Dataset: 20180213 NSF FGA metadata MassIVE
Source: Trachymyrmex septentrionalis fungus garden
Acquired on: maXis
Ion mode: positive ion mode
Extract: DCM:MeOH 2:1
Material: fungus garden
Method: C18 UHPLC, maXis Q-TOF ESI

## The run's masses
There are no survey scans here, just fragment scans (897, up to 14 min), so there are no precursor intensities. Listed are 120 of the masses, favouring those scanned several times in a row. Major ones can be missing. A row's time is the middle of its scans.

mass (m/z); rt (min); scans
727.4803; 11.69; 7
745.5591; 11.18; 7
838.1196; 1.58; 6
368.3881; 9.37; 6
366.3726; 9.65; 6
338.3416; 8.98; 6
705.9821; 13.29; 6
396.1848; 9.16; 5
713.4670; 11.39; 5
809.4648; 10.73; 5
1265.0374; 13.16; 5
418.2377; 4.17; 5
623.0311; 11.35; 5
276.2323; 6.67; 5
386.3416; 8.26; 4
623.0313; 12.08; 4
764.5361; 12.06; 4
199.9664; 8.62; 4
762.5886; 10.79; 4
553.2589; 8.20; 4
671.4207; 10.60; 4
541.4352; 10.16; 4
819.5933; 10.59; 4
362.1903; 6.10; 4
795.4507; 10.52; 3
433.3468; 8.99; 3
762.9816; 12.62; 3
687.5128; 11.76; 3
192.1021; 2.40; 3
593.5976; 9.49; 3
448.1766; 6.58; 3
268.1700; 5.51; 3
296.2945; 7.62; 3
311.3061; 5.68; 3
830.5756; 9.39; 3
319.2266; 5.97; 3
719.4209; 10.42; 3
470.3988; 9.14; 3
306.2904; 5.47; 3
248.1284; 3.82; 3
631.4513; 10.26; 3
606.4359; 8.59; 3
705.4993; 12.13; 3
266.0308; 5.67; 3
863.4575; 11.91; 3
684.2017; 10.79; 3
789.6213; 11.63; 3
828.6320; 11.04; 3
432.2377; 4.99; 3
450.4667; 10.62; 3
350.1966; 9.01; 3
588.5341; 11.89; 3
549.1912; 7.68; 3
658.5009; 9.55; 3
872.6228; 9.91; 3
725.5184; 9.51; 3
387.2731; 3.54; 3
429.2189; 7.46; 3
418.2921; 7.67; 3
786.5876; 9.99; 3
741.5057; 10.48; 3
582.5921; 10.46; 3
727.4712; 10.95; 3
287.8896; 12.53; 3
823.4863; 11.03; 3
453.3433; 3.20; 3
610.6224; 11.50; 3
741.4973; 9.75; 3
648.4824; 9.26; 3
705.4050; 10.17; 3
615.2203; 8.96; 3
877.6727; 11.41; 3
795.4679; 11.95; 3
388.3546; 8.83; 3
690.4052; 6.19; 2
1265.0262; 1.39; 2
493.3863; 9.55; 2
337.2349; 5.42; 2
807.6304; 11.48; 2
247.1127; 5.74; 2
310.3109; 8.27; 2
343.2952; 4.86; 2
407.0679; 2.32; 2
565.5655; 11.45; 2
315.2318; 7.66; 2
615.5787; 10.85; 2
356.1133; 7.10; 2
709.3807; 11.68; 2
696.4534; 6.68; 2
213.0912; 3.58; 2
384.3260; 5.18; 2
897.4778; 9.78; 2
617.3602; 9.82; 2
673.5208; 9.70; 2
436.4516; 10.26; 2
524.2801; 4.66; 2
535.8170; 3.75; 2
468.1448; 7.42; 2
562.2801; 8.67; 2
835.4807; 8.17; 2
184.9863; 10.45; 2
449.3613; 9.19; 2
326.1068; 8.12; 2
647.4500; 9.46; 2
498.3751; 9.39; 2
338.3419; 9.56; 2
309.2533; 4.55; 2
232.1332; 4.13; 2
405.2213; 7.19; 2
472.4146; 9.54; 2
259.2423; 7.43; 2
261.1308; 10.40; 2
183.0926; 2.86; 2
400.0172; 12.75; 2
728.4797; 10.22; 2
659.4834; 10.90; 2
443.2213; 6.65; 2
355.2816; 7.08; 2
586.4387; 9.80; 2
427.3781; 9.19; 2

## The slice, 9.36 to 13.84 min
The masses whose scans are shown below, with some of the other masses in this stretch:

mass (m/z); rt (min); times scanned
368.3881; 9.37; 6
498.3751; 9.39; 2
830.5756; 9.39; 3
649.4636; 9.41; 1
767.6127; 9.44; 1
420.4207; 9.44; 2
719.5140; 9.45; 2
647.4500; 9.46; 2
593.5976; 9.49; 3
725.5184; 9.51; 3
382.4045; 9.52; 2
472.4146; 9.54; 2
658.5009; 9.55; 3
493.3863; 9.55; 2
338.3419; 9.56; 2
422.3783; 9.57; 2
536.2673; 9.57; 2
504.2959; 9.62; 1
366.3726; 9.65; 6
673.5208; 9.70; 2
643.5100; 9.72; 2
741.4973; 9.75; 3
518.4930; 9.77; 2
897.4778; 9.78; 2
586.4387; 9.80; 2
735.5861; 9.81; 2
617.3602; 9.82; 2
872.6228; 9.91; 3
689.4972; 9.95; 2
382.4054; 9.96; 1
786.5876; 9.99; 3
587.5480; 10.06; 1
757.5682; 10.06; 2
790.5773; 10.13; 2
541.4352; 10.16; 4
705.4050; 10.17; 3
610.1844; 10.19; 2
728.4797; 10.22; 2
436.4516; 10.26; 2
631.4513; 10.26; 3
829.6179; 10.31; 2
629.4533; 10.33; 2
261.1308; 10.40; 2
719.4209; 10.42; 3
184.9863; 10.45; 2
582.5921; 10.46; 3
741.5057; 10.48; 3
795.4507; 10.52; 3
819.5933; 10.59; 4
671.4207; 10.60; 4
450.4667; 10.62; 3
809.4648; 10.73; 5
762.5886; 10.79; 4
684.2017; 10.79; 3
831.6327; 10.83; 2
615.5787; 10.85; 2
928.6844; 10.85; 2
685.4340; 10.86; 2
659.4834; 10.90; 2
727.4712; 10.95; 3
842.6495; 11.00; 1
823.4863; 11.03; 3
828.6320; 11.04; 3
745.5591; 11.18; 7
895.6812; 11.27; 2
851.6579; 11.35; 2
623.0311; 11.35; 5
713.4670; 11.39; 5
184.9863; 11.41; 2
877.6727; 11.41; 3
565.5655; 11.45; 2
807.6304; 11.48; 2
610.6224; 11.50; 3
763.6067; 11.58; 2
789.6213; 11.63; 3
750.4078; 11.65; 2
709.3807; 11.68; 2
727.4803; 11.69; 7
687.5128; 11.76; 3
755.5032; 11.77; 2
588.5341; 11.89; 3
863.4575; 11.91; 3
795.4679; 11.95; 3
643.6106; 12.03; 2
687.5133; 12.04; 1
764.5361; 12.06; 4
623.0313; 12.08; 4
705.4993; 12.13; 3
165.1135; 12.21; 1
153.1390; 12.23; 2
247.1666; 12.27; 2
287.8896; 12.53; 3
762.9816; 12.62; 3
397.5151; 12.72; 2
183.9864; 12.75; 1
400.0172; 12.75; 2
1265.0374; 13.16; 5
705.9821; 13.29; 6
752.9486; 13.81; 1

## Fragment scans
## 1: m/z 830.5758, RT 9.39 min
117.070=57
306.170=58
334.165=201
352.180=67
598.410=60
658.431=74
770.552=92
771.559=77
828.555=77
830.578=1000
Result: Mass differences fit C2H4O2 to 770.552. Small ions: 117.070 C9H9+.

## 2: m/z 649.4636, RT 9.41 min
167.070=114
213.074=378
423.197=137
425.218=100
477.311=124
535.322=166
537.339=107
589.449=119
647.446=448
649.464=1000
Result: No confident match or formula.

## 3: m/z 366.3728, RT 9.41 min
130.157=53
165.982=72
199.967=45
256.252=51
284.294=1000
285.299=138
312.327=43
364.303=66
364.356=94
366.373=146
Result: [M+H]+ of C24H47NO; probably N-cyclohexyloctadecanamide, CCCCCCCCCCCCCCCCCC(=O)NC1CCCCC1 or a near isomer. A better scan would help confirm this. Confidence 0.73.
Annotated peaks:
m/z 284.294 C18H38NO+ loss of C6H10
m/z 312.327 C20H42NO+ loss of C4H6
m/z 366.373 C24H48NO+ (precursor)

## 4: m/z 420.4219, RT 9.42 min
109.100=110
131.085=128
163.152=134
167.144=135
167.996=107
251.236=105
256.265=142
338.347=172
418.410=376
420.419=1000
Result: Small ions: 167.144 C11H19O+, 131.085 C10H11+.

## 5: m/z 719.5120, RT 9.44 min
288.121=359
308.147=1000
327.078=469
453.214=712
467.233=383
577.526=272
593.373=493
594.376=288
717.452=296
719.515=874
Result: Candidate ion formulas, none certain: C39H77O7P2+ 0.11.

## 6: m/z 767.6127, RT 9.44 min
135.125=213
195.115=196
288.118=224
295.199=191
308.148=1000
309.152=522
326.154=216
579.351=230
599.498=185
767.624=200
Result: No confident match or formula.

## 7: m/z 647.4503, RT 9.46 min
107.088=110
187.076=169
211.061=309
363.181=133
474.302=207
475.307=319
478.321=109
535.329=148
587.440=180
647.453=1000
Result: Ion formula probably C36H64NaO8+. A better scan would help confirm this.

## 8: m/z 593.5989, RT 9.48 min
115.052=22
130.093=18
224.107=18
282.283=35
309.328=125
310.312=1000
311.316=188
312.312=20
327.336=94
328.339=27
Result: [M+H]+ of C38H76N2O2; probably CCCCCCCCCCCCCCCCCC(=O)NCCNC(=O)CCCCCCCCCCCCCCCCC or a near isomer. Confidence 0.73.
Annotated peaks:
m/z 309.328 C20H41N2+
m/z 310.312 C20H40NO+
m/z 327.336 C20H43N2O+

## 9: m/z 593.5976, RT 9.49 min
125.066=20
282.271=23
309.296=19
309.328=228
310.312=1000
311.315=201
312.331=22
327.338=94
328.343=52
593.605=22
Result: [M+H]+ of C38H76N2O2; probably CCCCCCCCCCCCCCCCCC(=O)NCCNC(=O)CCCCCCCCCCCCCCCCC or a near isomer. Confidence 0.74.
Annotated peaks:
m/z 309.328 C20H41N2+
m/z 310.312 C20H40NO+
m/z 327.338 C20H43N2O+

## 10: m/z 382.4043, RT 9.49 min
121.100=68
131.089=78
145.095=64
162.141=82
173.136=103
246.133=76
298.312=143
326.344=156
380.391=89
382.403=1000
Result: Ion formula probably C25H52NO+.

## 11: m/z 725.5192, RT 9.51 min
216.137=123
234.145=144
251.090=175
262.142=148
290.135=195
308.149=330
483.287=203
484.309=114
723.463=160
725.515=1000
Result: Unassigned.

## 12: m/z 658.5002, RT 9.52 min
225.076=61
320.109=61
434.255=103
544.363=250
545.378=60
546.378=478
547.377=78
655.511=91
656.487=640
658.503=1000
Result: Candidate ion formulas, none certain: C40H68NO6+ 0.19.

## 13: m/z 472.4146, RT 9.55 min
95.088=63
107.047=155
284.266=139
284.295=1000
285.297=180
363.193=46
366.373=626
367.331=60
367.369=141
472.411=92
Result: Candidate ion formulas, none certain: C31H54NO2+ 0.68. Top candidate: [M+H]+ of C31H53NO2. If C31H54NO2+: fragments: 366.373 C24H48NO+, 284.295 C18H38NO+.

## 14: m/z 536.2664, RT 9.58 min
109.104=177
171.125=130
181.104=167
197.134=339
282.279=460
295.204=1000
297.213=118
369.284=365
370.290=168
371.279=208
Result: Ion formula probably C28H42NO7S+. Confidence 0.54.
Annotated peaks:
m/z 181.104 C11H17S+
m/z 197.134 C12H21S+
m/z 282.279 C18H36NO+
m/z 295.204 C21H27O+

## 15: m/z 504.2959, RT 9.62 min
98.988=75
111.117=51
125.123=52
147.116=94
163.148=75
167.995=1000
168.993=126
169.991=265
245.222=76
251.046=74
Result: Small ions: 163.148 C12H19+, 111.117 C8H15+.

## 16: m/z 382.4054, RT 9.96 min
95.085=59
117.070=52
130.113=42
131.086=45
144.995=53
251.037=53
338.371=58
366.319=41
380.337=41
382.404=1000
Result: Ion formula probably C25H52NO+. A better scan would help confirm this.

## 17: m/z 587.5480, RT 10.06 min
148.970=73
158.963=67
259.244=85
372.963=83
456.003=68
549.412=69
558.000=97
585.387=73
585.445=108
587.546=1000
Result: Ion formula probably C36H72N2NaO2+. Another ion of the same compound would help confirm this.

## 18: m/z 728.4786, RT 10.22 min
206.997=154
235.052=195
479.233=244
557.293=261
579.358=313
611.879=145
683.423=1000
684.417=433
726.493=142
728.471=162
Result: Mass differences fit C2H7N to 683.423.

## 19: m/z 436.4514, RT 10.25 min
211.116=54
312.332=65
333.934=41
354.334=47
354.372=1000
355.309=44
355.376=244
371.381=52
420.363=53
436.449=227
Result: The ion is C29H58NO+. A better scan would help confirm this. Confidence 0.90.
Possible structures for C29H57NO [M+H]+ (probability):
N-cyclohexyl-N-methyldocosanamide, CCCCCCCCCCCCCCCCCCCCCC(=O)N(C)C1CCCCC1, p=0.08
CCCCCCCCCCCCCCCCCCCCCCC(=O)NC1CCCCC1 (in silico), p=0.07
not listed, p=0.85
Annotated peaks:
m/z 354.372 C23H48NO+ loss of C6H10
m/z 436.449 C29H58NO+ (precursor)

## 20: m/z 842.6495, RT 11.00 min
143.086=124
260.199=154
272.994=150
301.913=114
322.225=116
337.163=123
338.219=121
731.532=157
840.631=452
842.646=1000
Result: Small ions: 143.086 C11H11+.

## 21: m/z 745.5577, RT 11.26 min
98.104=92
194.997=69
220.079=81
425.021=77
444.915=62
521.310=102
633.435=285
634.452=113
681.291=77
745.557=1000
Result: Ion formula probably C45H77O8+. A better scan would help confirm this.

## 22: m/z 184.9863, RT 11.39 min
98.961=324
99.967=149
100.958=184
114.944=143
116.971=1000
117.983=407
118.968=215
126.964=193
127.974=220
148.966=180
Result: Reads as inorganic or metal-containing ion. A better scan would help confirm this. Confidence 0.77.

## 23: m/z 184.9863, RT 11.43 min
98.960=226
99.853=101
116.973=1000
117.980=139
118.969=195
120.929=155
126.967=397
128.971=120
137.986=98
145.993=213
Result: Reads as inorganic or metal-containing ion. Confidence 0.80.

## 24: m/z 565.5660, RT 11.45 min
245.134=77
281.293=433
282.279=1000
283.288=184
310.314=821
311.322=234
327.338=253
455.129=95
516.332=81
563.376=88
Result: [M+H]+ of C36H72N2O2; probably N-[2-(hexadecanoylamino)ethyl]octadecanamide, CCCCCCCCCCCCCCCCCC(=O)NCCNC(=O)CCCCCCCCCCCCCCC or a near isomer. A better scan would help confirm this. Confidence 0.74.
Annotated peaks:
m/z 281.293 C18H37N2+
m/z 282.279 C18H36NO+
m/z 327.338 C20H43N2O+

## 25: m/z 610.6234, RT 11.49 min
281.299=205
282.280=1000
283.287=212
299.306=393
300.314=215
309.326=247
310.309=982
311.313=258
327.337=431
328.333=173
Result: Candidate ion formulas, none certain: C38H80N3O2+ 0.34.

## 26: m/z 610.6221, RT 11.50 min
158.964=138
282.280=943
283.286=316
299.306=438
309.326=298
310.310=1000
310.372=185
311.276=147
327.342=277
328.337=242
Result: Candidate ion formulas, none certain: C38H80N3O2+ 0.22.

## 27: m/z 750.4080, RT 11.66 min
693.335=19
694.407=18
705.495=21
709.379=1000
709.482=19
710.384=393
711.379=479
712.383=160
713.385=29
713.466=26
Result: Candidate ion formulas, none certain: C39H60NO13+ 0.10.

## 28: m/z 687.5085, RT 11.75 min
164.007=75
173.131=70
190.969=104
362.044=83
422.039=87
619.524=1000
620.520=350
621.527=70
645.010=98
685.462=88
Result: Reads as inorganic or metal-containing ion. A better scan would help confirm this. Confidence 0.78.

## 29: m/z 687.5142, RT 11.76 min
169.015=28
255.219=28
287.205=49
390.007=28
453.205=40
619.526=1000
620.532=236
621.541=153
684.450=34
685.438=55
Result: Reads as inorganic or metal-containing ion. Confidence 0.80.

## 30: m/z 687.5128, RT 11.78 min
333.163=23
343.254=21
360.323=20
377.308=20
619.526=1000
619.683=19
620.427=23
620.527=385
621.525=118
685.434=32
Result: Reads as inorganic or metal-containing ion. Confidence 0.80.

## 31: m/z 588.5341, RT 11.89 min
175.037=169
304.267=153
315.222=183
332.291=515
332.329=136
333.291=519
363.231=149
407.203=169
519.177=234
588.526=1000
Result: Ion formula probably C36H71NNaO3+. Another ion of the same compound would help confirm this.

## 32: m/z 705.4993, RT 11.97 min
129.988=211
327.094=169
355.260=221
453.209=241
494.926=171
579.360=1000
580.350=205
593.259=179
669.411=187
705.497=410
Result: Ion formula probably C45H70O4P+. Some main peaks are unassigned, so the spectrum may be mixed.

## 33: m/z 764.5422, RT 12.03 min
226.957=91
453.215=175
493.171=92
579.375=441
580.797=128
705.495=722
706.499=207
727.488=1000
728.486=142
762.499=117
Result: Ion formula probably C40H79NO10P+. Another ion of the same compound would help confirm this. Some main peaks are unassigned, so the spectrum may be mixed.

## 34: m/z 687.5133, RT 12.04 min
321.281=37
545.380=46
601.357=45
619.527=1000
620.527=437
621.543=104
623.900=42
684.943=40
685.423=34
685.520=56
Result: Reads as inorganic or metal-containing ion. Confidence 0.80.

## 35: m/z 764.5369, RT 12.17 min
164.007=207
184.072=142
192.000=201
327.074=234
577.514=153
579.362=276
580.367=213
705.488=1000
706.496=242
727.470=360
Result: Ion formula probably C40H79NO10P+. Another ion of the same compound would help confirm this.

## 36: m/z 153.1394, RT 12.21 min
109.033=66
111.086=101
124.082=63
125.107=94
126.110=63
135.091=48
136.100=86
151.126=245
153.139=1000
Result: Ion formula probably C9H17N2+. A better scan would help confirm this.

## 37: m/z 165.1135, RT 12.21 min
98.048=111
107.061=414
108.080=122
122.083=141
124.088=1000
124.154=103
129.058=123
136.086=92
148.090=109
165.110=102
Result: Ion formula probably C8H13N4+.

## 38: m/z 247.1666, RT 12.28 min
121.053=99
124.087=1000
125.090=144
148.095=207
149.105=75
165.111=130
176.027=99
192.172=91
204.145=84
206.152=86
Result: The ion is C12H19N6+. A better scan would help confirm this. Confidence 0.93.
Annotated peaks:
m/z 124.087 C6H10N3+ loss of C6H9N3

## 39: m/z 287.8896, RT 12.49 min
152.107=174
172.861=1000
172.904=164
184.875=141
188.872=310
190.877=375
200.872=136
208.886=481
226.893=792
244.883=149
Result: Ion formula probably C4H5Cl2KNO5S+.

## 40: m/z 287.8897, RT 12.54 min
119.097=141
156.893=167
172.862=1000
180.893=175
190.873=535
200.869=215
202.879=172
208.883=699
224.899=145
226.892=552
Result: Ion formula probably C4H5Cl2KNO5S+. A better scan would help confirm this. Confidence 0.73.
Annotated peaks:
m/z 172.862 Cl2KO2S+ loss of C4H5NO3
m/z 226.892 C3H2Cl2KO5+ loss of CH3NS

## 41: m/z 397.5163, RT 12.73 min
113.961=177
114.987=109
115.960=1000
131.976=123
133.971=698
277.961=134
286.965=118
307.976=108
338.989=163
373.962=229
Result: Reads as inorganic or metal-containing ion. A better scan would help confirm this. Confidence 0.61.

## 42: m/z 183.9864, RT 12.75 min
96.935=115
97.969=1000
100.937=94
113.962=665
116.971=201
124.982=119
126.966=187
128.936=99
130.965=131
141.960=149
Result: Reads as inorganic or metal-containing ion. A better scan would help confirm this. Confidence 0.75.

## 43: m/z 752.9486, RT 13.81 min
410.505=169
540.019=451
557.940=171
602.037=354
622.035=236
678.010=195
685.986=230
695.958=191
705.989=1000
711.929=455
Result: Not annotated.

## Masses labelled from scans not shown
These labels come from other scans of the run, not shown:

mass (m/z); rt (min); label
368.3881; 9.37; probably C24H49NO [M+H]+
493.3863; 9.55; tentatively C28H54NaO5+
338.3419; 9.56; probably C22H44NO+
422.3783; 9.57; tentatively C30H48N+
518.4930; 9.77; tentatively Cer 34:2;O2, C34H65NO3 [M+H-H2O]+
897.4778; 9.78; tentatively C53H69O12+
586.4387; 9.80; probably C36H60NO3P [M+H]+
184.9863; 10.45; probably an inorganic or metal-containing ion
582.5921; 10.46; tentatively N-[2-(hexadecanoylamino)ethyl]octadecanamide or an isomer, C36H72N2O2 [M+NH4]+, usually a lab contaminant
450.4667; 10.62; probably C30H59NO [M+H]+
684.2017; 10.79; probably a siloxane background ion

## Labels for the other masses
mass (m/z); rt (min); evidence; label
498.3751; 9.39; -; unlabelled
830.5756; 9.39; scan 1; unlabelled
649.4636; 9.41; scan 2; unlabelled
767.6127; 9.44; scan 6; unlabelled
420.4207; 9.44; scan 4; unlabelled
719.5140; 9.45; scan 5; unlabelled
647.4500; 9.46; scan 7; tentatively C36H64NaO8+
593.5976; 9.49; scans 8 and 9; likely CCCCCCCCCCCCCCCCCC(=O)NCCNC(=O)CCCCCCCCCCCCCCCCC or an isomer, C38H76N2O2 [M+H]+, usually a lab contaminant
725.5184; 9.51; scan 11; unlabelled
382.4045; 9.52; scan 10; tentatively C25H52NO+
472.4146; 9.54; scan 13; unlabelled
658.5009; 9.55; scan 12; unlabelled
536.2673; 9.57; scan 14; tentatively C28H42NO7S+
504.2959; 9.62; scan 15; unlabelled
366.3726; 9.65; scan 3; likely N-cyclohexyloctadecanamide or an isomer, C24H47NO [M+H]+, usually a lab contaminant
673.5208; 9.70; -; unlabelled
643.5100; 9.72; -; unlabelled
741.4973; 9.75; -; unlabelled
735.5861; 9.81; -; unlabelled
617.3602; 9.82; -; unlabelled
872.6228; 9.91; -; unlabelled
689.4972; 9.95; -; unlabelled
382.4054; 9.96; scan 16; tentatively C25H52NO+
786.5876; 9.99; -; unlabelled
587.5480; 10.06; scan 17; tentatively C36H72N2NaO2+
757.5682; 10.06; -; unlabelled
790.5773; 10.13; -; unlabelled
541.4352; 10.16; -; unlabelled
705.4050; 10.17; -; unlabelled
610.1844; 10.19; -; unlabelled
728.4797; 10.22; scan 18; unlabelled
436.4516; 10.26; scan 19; probably C29H58NO+
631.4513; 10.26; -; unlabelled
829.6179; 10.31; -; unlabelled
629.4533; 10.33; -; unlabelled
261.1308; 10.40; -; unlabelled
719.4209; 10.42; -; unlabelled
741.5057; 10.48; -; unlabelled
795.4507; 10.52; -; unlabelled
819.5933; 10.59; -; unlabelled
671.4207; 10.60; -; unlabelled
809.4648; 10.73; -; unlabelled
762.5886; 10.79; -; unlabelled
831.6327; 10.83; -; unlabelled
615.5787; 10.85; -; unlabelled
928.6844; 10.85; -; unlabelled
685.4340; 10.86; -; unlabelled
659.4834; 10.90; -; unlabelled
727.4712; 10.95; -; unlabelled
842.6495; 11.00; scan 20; unlabelled
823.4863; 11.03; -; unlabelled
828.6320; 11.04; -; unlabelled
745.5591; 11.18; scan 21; tentatively C45H77O8+
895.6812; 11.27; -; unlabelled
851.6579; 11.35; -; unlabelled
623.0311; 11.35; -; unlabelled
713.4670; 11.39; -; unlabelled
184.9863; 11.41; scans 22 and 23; probably an inorganic or metal-containing ion
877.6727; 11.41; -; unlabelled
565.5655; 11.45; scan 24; likely N-[2-(hexadecanoylamino)ethyl]octadecanamide or an isomer, C36H72N2O2 [M+H]+, usually a lab contaminant
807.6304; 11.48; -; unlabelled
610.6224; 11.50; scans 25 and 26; unlabelled
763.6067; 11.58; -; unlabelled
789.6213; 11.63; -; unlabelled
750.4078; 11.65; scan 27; unlabelled
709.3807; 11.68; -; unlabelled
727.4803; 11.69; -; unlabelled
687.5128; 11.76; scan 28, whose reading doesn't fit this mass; unlabelled
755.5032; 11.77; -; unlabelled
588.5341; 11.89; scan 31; tentatively C36H71NNaO3+
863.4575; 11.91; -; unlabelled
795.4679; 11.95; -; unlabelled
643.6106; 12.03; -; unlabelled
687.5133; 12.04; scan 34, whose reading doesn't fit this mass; unlabelled
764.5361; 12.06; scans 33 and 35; tentatively C40H79NO10P+ (the spectrum may be mixed)
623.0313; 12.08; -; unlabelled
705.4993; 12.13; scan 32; tentatively C45H70O4P+ (the spectrum may be mixed)
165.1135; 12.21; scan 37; tentatively C8H13N4+
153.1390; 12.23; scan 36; tentatively C9H17N2+
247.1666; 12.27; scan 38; probably C12H19N6+
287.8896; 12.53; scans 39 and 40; tentatively C4H5Cl2KNO5S+
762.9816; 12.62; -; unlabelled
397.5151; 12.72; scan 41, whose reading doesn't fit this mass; unlabelled
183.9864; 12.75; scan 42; probably an inorganic or metal-containing ion
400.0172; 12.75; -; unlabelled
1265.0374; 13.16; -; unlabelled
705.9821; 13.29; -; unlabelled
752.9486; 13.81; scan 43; unlabelled